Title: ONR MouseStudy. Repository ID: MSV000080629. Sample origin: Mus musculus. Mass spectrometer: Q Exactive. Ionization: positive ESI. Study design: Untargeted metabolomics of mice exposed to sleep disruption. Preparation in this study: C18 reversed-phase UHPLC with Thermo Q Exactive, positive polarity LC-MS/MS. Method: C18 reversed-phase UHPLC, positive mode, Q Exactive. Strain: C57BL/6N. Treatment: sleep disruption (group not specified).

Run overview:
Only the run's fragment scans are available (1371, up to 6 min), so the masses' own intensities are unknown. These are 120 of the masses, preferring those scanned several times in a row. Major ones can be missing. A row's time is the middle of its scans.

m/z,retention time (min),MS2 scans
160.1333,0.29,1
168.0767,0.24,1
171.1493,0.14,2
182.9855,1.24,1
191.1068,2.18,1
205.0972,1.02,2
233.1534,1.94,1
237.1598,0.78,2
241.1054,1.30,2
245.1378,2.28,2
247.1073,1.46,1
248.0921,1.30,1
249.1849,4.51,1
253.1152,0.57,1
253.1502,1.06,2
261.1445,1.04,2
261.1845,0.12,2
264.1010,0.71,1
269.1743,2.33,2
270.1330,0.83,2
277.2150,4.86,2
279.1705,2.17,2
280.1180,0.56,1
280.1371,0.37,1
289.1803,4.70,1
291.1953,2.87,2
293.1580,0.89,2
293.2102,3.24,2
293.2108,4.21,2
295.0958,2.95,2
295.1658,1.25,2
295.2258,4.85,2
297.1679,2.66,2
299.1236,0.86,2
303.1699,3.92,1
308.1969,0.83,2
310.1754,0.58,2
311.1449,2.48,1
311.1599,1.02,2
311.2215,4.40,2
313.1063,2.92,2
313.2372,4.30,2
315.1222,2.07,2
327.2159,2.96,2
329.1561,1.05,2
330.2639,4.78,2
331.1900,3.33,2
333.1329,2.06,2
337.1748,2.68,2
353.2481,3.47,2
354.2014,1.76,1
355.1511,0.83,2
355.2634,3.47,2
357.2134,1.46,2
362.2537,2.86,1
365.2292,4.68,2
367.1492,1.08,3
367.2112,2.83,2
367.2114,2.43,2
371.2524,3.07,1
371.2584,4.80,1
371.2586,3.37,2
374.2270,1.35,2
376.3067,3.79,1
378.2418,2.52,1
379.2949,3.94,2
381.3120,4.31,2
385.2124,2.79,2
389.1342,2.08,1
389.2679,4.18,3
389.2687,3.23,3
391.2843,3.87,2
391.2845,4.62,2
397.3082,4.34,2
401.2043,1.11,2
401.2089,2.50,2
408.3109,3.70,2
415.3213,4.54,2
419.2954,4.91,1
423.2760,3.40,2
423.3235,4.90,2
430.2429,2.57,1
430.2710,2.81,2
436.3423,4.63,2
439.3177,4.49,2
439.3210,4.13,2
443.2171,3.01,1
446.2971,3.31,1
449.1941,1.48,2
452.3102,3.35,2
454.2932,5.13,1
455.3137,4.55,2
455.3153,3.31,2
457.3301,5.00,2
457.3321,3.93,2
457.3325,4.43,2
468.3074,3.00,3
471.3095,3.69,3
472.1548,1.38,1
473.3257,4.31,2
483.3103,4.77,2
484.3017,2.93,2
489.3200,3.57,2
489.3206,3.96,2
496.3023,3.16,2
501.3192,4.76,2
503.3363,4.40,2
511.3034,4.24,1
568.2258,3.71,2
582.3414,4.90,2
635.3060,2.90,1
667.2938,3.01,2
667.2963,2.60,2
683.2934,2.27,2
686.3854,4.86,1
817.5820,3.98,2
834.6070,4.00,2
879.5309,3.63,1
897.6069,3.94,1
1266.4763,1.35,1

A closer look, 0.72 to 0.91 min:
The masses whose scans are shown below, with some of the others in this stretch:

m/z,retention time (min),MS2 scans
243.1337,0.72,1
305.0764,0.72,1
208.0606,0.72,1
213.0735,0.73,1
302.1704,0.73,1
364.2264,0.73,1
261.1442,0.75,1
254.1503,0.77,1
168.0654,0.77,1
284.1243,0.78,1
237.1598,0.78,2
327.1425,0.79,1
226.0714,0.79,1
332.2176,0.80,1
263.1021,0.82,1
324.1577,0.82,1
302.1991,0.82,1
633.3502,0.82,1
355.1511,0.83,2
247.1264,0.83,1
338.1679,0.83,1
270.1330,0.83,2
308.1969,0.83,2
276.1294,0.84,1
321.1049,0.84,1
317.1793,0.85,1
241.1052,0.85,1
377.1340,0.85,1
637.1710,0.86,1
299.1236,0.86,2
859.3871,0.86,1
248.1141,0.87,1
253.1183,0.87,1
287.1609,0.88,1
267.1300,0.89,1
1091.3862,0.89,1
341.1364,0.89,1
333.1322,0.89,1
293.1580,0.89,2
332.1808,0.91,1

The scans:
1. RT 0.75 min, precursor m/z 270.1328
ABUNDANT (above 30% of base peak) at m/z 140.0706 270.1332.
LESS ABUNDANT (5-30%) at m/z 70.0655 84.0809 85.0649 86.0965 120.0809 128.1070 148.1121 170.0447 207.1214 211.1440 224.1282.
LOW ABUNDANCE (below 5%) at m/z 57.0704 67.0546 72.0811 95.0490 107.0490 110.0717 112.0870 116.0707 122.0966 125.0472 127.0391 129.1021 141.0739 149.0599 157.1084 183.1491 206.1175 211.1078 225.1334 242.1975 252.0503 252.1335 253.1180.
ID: Ion formula C13H20NO5+; adduct and structure open. Another ion of the same compound would help confirm this. Estimated probability 0.92.
Peak assignments:
  m/z 57.0704 C4H9+
  m/z 67.0546 C5H7+
  m/z 70.0655 C4H8N+
  m/z 72.0811 C4H10N+
  m/z 84.0809 C5H10N+
  m/z 85.0649 C5H9O+
  m/z 86.0965 C5H12N+
  m/z 95.0490 C6H7O+
  m/z 107.0490 C7H7O+
  m/z 116.0707 C5H10NO2+
  m/z 120.0809 C8H10N+
  m/z 122.0966 C8H12N+
  m/z 127.0391 C6H7O3+
  m/z 128.1070 C7H14NO+
  m/z 140.0706 C7H10NO2+
  m/z 148.1121 C10H14N+
  m/z 149.0599 C9H9O2+
  m/z 170.0447 C7H8NO4+
  m/z 206.1175 C12H16NO2+ (loss of CH2O2 + H2O)
  m/z 224.1282 C12H18NO3+ (loss of CH2O2)
  m/z 270.1332 precursor

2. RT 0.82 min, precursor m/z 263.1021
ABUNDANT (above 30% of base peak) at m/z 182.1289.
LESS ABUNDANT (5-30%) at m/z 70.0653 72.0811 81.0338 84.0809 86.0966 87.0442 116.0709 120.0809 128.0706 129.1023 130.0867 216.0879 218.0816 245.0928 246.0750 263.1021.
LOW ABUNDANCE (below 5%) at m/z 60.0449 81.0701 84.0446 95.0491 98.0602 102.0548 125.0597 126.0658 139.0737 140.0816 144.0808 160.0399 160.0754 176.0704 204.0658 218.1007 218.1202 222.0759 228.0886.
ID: Ion formula probably C13H15N2O4+. Another ion of the same compound would help confirm this.

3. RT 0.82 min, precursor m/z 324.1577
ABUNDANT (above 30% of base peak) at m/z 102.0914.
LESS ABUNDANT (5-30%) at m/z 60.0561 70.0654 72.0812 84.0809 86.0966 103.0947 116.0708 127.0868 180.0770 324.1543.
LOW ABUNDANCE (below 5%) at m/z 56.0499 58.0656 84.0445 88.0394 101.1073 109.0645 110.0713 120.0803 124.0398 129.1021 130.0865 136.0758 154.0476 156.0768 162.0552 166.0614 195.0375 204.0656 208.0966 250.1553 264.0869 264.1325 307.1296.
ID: Likely formula C15H21N3O5 ([M+H]+, ion C15H22N3O5+). Estimated probability 0.70.
Peak assignments:
  m/z 70.0654 C4H8N+
  m/z 72.0812 C4H10N+
  m/z 84.0809 C5H10N+
  m/z 86.0966 C5H12N+
  m/z 102.0914 C5H12NO+
  m/z 110.0713 C5H8N3+
  m/z 116.0708 C5H10NO2+
  m/z 127.0868 C6H11N2O+
  m/z 130.0865 C6H12NO2+
  m/z 166.0614 C7H8N3O2+
  m/z 180.0770 C8H10N3O2+
  m/z 324.1543 precursor

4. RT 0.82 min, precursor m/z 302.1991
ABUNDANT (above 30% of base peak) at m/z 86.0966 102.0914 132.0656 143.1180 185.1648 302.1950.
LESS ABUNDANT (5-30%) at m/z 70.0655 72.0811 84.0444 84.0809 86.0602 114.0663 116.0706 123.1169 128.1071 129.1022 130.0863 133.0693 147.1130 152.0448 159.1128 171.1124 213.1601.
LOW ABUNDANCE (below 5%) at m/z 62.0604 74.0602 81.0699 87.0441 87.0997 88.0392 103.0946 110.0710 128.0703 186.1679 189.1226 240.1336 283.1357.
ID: By mass alone: 128.1071 C7H14NO+, 123.1169 C9H15+, 102.0914 C5H12NO+, 86.0966 C5H12N+, 86.0602 C4H8NO+, 84.0809 C5H10N+, 84.0444 C4H6NO+, 72.0811 C4H10N+, 70.0655 C4H8N+. Often a marker: 86.0966 (leucine or isoleucine immonium), 84.0809 (lysine or pipecolate immonium); isomers are possible.

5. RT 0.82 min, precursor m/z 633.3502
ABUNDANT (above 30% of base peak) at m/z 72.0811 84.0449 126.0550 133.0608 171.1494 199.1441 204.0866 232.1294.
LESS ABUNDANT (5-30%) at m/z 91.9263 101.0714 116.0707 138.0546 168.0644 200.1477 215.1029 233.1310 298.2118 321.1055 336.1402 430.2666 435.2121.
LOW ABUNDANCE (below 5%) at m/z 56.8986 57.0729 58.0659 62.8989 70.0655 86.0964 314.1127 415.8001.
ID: Likely formula C27H48N6O11 ([M+H]+, ion C27H49N6O11+). Estimated probability 0.99. Class: Saccharolipids.
Peak assignments:
  m/z 70.0655 C4H8N+
  m/z 72.0811 C4H10N+
  m/z 84.0449 C4H6NO+
  m/z 86.0964 C5H12N+
  m/z 101.0714 C4H9N2O+
  m/z 116.0707 C5H10NO2+
  m/z 126.0550 C6H8NO2+
  m/z 133.0608 C4H9N2O3+
  m/z 138.0546 C7H8NO2+
  m/z 171.1494 C9H19N2O+
  m/z 199.1441 C10H19N2O2+
  m/z 204.0866 C8H14NO5+
  m/z 232.1294 C9H18N3O4+
  m/z 298.2118 C15H28N3O3+
  m/z 314.1127 C16H16N3O4+
  m/z 430.2666 C19H36N5O6+
  m/z 435.2121 C19H33NO10+•
Possible structures for C27H48N6O11 [M+H]+ (probability):
  CC(=O)NC1C(NC(=O)CC(NC(=O)C(NC(=O)C(NC(=O)C(N)C(C)C)C(C)C)C(C)C)C(=O)O)OC(CO)C(O)C1O (in silico) (0.19)
  other (0.81)

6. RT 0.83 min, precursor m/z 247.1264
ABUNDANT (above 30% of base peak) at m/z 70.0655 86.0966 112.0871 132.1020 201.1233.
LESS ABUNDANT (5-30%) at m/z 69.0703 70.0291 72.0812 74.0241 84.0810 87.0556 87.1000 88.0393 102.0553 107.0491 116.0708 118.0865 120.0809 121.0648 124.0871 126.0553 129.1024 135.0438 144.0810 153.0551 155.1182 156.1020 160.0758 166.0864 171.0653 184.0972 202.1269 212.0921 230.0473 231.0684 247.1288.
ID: By mass alone: 144.0810 C10H10N+, 120.0809 C8H10N+, 118.0865 C5H12NO2+, 86.0966 C5H12N+, 84.0810 C5H10N+, 72.0812 C4H10N+, 70.0655 C4H8N+, 69.0703 C5H9+. Often a marker: 86.0966 (leucine or isoleucine immonium), 84.0810 (lysine or pipecolate immonium), 70.0655 (proline immonium); isomers are possible.

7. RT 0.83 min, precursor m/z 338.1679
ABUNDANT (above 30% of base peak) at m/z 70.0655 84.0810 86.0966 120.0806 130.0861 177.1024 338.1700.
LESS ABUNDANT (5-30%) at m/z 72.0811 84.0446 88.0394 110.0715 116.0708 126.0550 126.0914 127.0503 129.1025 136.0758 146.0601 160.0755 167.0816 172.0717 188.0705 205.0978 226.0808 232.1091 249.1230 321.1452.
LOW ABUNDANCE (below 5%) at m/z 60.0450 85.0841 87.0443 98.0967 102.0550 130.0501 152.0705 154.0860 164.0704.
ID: Likely formula C14H25N3O5 ([M+Na]+, ion C14H25N3NaO5+). Another ion of the same compound would help confirm this. Estimated probability 0.77.
Peak assignments:
  m/z 60.0450 C2H6NO+
  m/z 70.0655 C4H8N+
  m/z 72.0811 C4H10N+
  m/z 84.0446 C4H6NO+
  m/z 84.0810 C5H10N+
  m/z 86.0966 C5H12N+
  m/z 87.0443 C4H7O2+
  m/z 88.0394 C3H6NO2+
  m/z 98.0967 C6H12N+
  m/z 102.0550 C4H8NO2+
  m/z 110.0715 C5H8N3+
  m/z 116.0708 C5H10NO2+
  m/z 120.0806 C8H10N+
  m/z 126.0550 C6H8NO2+
  m/z 126.0914 C7H12NO+
  m/z 127.0503 C5H7N2O2+
  m/z 129.1025 C6H13N2O+
  m/z 130.0501 C5H8NO3+
  m/z 130.0861 C6H12NO2+
  m/z 136.0758 C8H10NO+
  m/z 146.0601 C9H8NO+
  m/z 152.0705 C8H10NO2+
  m/z 154.0860 C8H12NO2+
  m/z 160.0755 C10H10NO+
  m/z 164.0704 C9H10NO2+
  m/z 167.0816 C8H11N2O2+
  m/z 172.0717 C6H10N3O3+
  m/z 177.1024 C10H13N2O+
  m/z 188.0705 C11H10NO2+
  m/z 205.0978 C11H13N2O2+
  m/z 226.0808 C7H13N3NaO4+
  m/z 232.1091 C12H14N3O2+
  m/z 249.1230 C13H17N2O3+
  m/z 338.1700 precursor

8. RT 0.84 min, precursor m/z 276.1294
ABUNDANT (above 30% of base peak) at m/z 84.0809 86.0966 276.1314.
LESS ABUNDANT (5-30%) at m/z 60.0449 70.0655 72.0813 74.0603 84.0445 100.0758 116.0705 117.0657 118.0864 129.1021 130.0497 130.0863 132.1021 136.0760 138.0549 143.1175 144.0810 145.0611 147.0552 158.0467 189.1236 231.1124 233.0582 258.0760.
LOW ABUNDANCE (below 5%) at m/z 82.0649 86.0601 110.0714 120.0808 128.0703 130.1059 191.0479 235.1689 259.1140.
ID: Tentative formulas, best first: C9H18N5O5+, score 0.14. By mass alone: 117.0657 C4H9N2O2+, 74.0603 C3H8NO+, 72.0813 C4H10N+, 70.0655 C4H8N+, 60.0449 C2H6NO+. Often a marker: 70.0655 (proline immonium); isomers are possible.

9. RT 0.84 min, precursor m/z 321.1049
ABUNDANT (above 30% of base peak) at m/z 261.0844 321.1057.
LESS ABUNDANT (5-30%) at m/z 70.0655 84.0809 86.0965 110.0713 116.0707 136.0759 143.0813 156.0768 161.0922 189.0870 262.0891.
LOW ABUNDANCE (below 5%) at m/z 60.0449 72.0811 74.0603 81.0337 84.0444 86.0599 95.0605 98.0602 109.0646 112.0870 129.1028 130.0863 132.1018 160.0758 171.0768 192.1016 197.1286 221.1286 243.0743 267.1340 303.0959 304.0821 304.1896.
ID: Ion formula C13H18N2NaO6+; adduct and structure open. Another ion of the same compound would help confirm this. Estimated probability 0.90.
Peak assignments:
  m/z 60.0449 C2H6NO+
  m/z 70.0655 C4H8N+
  m/z 72.0811 C4H10N+
  m/z 74.0603 C3H8NO+
  m/z 84.0444 C4H6NO+
  m/z 84.0809 C5H10N+
  m/z 86.0965 C5H12N+
  m/z 98.0602 C5H8NO+
  m/z 116.0707 C5H10NO2+
  m/z 130.0863 C6H12NO2+
  m/z 132.1018 C6H14NO2+
  m/z 136.0759 C8H10NO+
  m/z 143.0813 C6H11N2O2+
  m/z 161.0922 C6H13N2O3+
  m/z 189.0870 C7H13N2O4+
  m/z 261.0844 C11H14N2NaO4+ (loss of C2H4O2)
  m/z 303.0959 C13H16N2NaO5+ (loss of H2O)
  m/z 321.1057 precursor

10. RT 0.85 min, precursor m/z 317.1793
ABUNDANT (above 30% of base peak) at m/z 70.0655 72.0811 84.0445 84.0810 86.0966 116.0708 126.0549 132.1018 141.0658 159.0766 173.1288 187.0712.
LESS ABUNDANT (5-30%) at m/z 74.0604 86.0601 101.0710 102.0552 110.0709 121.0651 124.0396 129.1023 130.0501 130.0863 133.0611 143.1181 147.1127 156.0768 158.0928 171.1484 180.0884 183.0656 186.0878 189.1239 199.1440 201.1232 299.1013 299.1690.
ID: Likely formula C13H24N4O5 ([M+H]+, ion C13H25N4O5+). Estimated probability 0.96.
Peak assignments:
  m/z 70.0655 C4H8N+
  m/z 72.0811 C4H10N+
  m/z 74.0604 C3H8NO+
  m/z 84.0445 C4H6NO+
  m/z 84.0810 C5H10N+
  m/z 86.0601 C4H8NO+
  m/z 86.0966 C5H12N+
  m/z 101.0710 C4H9N2O+
  m/z 102.0552 C4H8NO2+
  m/z 110.0709 C5H8N3+
  m/z 116.0708 C5H10NO2+
  m/z 121.0651 C8H9O+
  m/z 124.0396 C6H6NO2+
  m/z 126.0549 C6H8NO2+
  m/z 129.1023 C6H13N2O+
  m/z 130.0501 C5H8NO3+
  m/z 130.0863 C6H12NO2+
  m/z 132.1018 C6H14NO2+
  m/z 133.0611 C4H9N2O3+
  m/z 141.0658 C6H9N2O2+
  m/z 143.1181 C7H15N2O+
  m/z 147.1127 C6H15N2O2+
  m/z 156.0768 C6H10N3O2+
  m/z 158.0928 C6H12N3O2+
  m/z 159.0766 C6H11N2O3+
  m/z 171.1484 C9H19N2O+
  m/z 173.1288 C8H17N2O2+
  m/z 183.0656 C9H11O4+
  m/z 186.0878 C7H12N3O3+
  m/z 187.0712 C7H11N2O4+
  m/z 189.1239 C8H17N2O3+
  m/z 199.1440 C10H19N2O2+
  m/z 201.1232 C9H17N2O3+
Possible structures for C13H24N4O5 [M+H]+ (probability):
  Gln-Gly-Leu, CC(C)CC(NC(=O)CNC(=O)C(N)CCC(N)=O)C(=O)O (0.05)
  Gln-Gly-Ile, CCC(C)C(NC(=O)CNC(=O)C(N)CCC(N)=O)C(=O)O (0.05)
  other (0.90)

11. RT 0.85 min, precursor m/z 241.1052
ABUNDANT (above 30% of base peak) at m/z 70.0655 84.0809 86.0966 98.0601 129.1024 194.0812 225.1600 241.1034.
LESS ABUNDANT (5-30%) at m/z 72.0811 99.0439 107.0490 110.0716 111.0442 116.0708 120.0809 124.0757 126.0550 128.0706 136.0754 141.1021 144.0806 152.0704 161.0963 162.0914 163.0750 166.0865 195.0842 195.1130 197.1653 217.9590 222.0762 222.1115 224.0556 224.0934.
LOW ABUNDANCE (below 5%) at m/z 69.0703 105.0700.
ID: By mass alone: 144.0806 C10H10N+, 129.1024 C6H13N2O+, 120.0809 C8H10N+, 116.0708 C5H10NO2+, 105.0700 C8H9+, 98.0601 C5H8NO+, 86.0966 C5H12N+, 84.0809 C5H10N+, 72.0811 C4H10N+, 70.0655 C4H8N+, 69.0703 C5H9+. Often a marker: 120.0809 (phenylalanine immonium), 86.0966 (leucine or isoleucine immonium), 84.0809 (lysine or pipecolate immonium); isomers are possible.

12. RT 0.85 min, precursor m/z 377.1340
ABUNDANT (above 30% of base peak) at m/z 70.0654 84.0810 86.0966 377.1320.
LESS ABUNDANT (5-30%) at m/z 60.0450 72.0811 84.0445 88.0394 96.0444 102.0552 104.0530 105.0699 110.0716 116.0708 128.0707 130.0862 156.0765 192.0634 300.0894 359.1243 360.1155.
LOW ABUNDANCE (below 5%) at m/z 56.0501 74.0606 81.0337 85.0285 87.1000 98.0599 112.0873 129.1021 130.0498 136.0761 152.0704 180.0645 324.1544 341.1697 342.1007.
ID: Ion formula probably C16H22N2NaO7+. Another ion of the same compound would help confirm this. Estimated probability 0.79.
Peak assignments:
  m/z 56.0501 C3H6N+
  m/z 60.0450 C2H6NO+
  m/z 70.0654 C4H8N+
  m/z 72.0811 C4H10N+
  m/z 74.0606 C3H8NO+
  m/z 81.0337 C5H5O+
  m/z 84.0445 C4H6NO+
  m/z 84.0810 C5H10N+
  m/z 85.0285 C4H5O2+
  m/z 86.0966 C5H12N+
  m/z 88.0394 C3H6NO2+
  m/z 96.0444 C5H6NO+
  m/z 98.0599 C5H8NO+
  m/z 102.0552 C4H8NO2+
  m/z 105.0699 C8H9+
  m/z 116.0708 C5H10NO2+
  m/z 128.0707 C6H10NO2+
  m/z 129.1021 C6H13N2O+
  m/z 130.0498 C5H8NO3+
  m/z 130.0862 C6H12NO2+
  m/z 136.0761 C8H10NO+
  m/z 152.0704 C8H10NO2+
  m/z 192.0634 C8H11NNaO3+
  m/z 377.1320 precursor

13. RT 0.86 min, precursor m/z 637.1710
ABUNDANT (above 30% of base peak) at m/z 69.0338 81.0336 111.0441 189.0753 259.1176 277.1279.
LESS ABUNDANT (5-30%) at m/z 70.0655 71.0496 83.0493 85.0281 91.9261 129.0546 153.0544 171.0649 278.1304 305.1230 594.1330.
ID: Tentative formulas, best first: C36H29O11+, score 0.48. By mass alone: 85.0281 C4H5O2+, 83.0493 C5H7O+, 81.0336 C5H5O+, 71.0496 C4H7O+, 70.0655 C4H8N+, 69.0338 C4H5O+.

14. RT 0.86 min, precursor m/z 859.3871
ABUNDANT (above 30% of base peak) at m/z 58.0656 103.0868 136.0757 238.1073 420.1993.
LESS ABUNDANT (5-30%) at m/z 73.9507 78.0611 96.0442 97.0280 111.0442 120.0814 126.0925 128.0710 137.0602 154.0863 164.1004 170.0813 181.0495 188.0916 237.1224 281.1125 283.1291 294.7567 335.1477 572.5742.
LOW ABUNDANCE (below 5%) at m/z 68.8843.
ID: By mass alone: 128.0710 C6H10NO2+, 120.0814 C8H10N+, 111.0442 C6H7O2+, 103.0868 C4H11N2O+, 58.0656 C3H8N+.

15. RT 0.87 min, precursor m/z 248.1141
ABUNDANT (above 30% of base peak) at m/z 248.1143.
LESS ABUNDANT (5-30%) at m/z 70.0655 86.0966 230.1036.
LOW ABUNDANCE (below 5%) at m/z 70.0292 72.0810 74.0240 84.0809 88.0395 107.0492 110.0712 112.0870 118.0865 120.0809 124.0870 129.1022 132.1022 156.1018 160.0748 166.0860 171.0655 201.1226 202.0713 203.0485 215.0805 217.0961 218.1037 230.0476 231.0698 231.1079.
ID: Ion formula probably C10H18NO6+. A better scan would help confirm this. Estimated probability 0.60.
Peak assignments:
  m/z 70.0292 C3H4NO+
  m/z 70.0655 C4H8N+
  m/z 72.0810 C4H10N+
  m/z 74.0240 C2H4NO2+
  m/z 84.0809 C5H10N+
  m/z 86.0966 C5H12N+
  m/z 88.0395 C3H6NO2+
  m/z 107.0492 C7H7O+
  m/z 118.0865 C5H12NO2+
  m/z 120.0809 C8H10N+
  m/z 132.1022 C6H14NO2+
  m/z 156.1018 C8H14NO2+ (loss of C2H4O4)
  m/z 166.0860 C9H12NO2+
  m/z 171.0655 C8H11O4+ (loss of C2H7NO2)
  m/z 202.0713 C8H12NO5+ (loss of C2H6O)
  m/z 230.1036 C10H16NO5+ (loss of H2O)
  m/z 248.1143 precursor
Possible structures for C10H17NO6 [M+H]+ (probability):
  O=C(O)C1CCCN1C1OCC(O)C(O)C1O (0.06)
  O=C(O)C1CCCN1C1OC(CO)C(O)C1O (in silico) (0.04)
  O=C(OC1C(CO)OC(O)C1O)C1CCCN1 (0.03)
  other (0.87)

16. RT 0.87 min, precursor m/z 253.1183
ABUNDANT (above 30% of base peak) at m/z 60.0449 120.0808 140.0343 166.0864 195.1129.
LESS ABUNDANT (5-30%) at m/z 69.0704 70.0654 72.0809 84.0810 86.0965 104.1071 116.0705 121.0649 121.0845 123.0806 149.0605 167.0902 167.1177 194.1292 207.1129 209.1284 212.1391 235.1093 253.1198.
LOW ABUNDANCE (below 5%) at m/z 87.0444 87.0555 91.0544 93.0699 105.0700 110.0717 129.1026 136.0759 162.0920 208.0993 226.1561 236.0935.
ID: [M+H]+ of C12H16N2O4; probably Ser-phe, NC(CO)C(=O)NC(Cc1ccccc1)C(=O)O or a near isomer. Estimated probability 0.86. Class: Carboxylic acids and derivatives.
Peak assignments:
  m/z 60.0449 C2H6NO+
  m/z 69.0704 C5H9+
  m/z 70.0654 C4H8N+
  m/z 72.0809 C4H10N+
  m/z 84.0810 C5H10N+
  m/z 86.0965 C5H12N+
  m/z 87.0444 C4H7O2+
  m/z 87.0555 C3H7N2O+
  m/z 105.0700 C8H9+
  m/z 116.0705 C5H10NO2+
  m/z 120.0808 C8H10N+
  m/z 121.0649 C8H9O+
  m/z 123.0806 C8H11O+
  m/z 140.0343 C6H6NO3+
  m/z 149.0605 C9H9O2+
  m/z 162.0920 C10H12NO+ (loss of C2H5NO3)
  m/z 166.0864 C9H12NO2+ (loss of C3H5NO2)
  m/z 167.1177 C9H15N2O+ (loss of C3H2O3)
  m/z 195.1129 C10H15N2O2+ (loss of C2H2O2)
  m/z 207.1129 C11H15N2O2+ (loss of CH2O2)
  m/z 209.1284 C11H17N2O2+ (loss of CO2)
  m/z 253.1198 precursor

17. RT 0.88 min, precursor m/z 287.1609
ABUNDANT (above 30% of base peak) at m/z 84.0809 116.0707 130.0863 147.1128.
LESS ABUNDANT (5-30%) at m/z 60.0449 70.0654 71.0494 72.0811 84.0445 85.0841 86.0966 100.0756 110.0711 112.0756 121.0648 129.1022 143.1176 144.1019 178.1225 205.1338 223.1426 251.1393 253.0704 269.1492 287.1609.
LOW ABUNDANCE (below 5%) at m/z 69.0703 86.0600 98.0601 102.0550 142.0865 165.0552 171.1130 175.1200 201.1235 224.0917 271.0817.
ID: Likely formula C13H22N2O5 ([M+H]+, ion C13H23N2O5+). Estimated probability 0.74. Class: Carboxylic acids and derivatives.
Peak assignments:
  m/z 60.0449 C2H6NO+
  m/z 70.0654 C4H8N+
  m/z 71.0494 C4H7O+
  m/z 72.0811 C4H10N+
  m/z 84.0445 C4H6NO+
  m/z 84.0809 C5H10N+
  m/z 86.0600 C4H8NO+
  m/z 86.0966 C5H12N+
  m/z 100.0756 C5H10NO+
  m/z 112.0756 C6H10NO+
  m/z 116.0707 C5H10NO2+
  m/z 121.0648 C8H9O+
  m/z 129.1022 C6H13N2O+
  m/z 130.0863 C6H12NO2+
  m/z 143.1176 C7H15N2O+
  m/z 144.1019 C7H14NO2+
  m/z 147.1128 C6H15N2O2+
  m/z 178.1225 C11H16NO+
  m/z 205.1338 C12H17N2O+
  m/z 251.1393 C13H19N2O3+ (loss of 2 H2O)
  m/z 269.1492 C13H21N2O4+ (loss of H2O)
  m/z 287.1609 precursor

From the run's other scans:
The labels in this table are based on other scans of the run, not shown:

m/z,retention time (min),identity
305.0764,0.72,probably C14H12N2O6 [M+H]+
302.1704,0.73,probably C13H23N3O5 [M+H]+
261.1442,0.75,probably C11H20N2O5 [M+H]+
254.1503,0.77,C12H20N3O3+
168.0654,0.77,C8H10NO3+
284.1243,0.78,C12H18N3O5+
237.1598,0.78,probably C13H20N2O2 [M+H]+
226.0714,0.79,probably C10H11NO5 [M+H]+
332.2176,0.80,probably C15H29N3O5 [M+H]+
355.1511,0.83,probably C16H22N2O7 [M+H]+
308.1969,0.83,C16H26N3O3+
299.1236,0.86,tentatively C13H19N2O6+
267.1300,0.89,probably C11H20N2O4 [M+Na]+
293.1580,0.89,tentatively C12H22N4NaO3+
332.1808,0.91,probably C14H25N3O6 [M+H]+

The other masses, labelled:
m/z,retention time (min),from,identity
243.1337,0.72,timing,probably [M+H-H2O]+ of the molecule that gives 261.1442 (C11H20N2O5)
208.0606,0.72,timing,probably [M+H-H2O]+ of the molecule that gives 226.0714 (C10H11NO5)
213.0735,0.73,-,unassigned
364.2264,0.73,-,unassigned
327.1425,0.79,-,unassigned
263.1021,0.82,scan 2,tentatively C13H15N2O4+
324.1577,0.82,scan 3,probably C15H21N3O5 [M+H]+
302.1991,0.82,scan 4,unassigned
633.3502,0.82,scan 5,probably C27H48N6O11 [M+H]+
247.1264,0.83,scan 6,unassigned
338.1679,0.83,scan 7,probably C14H25N3O5 [M+Na]+
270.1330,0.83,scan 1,probably C13H20NO5+
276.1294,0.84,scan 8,unassigned
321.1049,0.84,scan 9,probably C13H18N2NaO6+
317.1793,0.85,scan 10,probably C13H24N4O5 [M+H]+
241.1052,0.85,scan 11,unassigned
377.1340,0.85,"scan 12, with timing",probably [M+Na]+ of the molecule that gives 355.1511 (C16H22N2O7)
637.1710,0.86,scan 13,unassigned
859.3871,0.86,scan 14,unassigned
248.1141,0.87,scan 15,tentatively C10H18NO6+
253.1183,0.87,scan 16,"likely Ser-phe or an isomer, C12H16N2O4 [M+H]+"
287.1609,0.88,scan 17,probably C13H22N2O5 [M+H]+
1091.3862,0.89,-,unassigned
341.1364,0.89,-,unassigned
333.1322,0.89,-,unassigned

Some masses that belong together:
- At 0.75 min, 2 masses probably come from one molecule, C11H20N2O5: 261.1442 [M+H]+ and 243.1337 [M+H-H2O]+.
- At 0.79 min, 2 masses probably come from one molecule, C10H11NO5: 226.0714 [M+H]+ and 208.0606 [M+H-H2O]+.
- At 0.83 min, 2 masses probably come from one molecule, C16H22N2O7: 355.1511 [M+H]+ and 377.1340 [M+Na]+.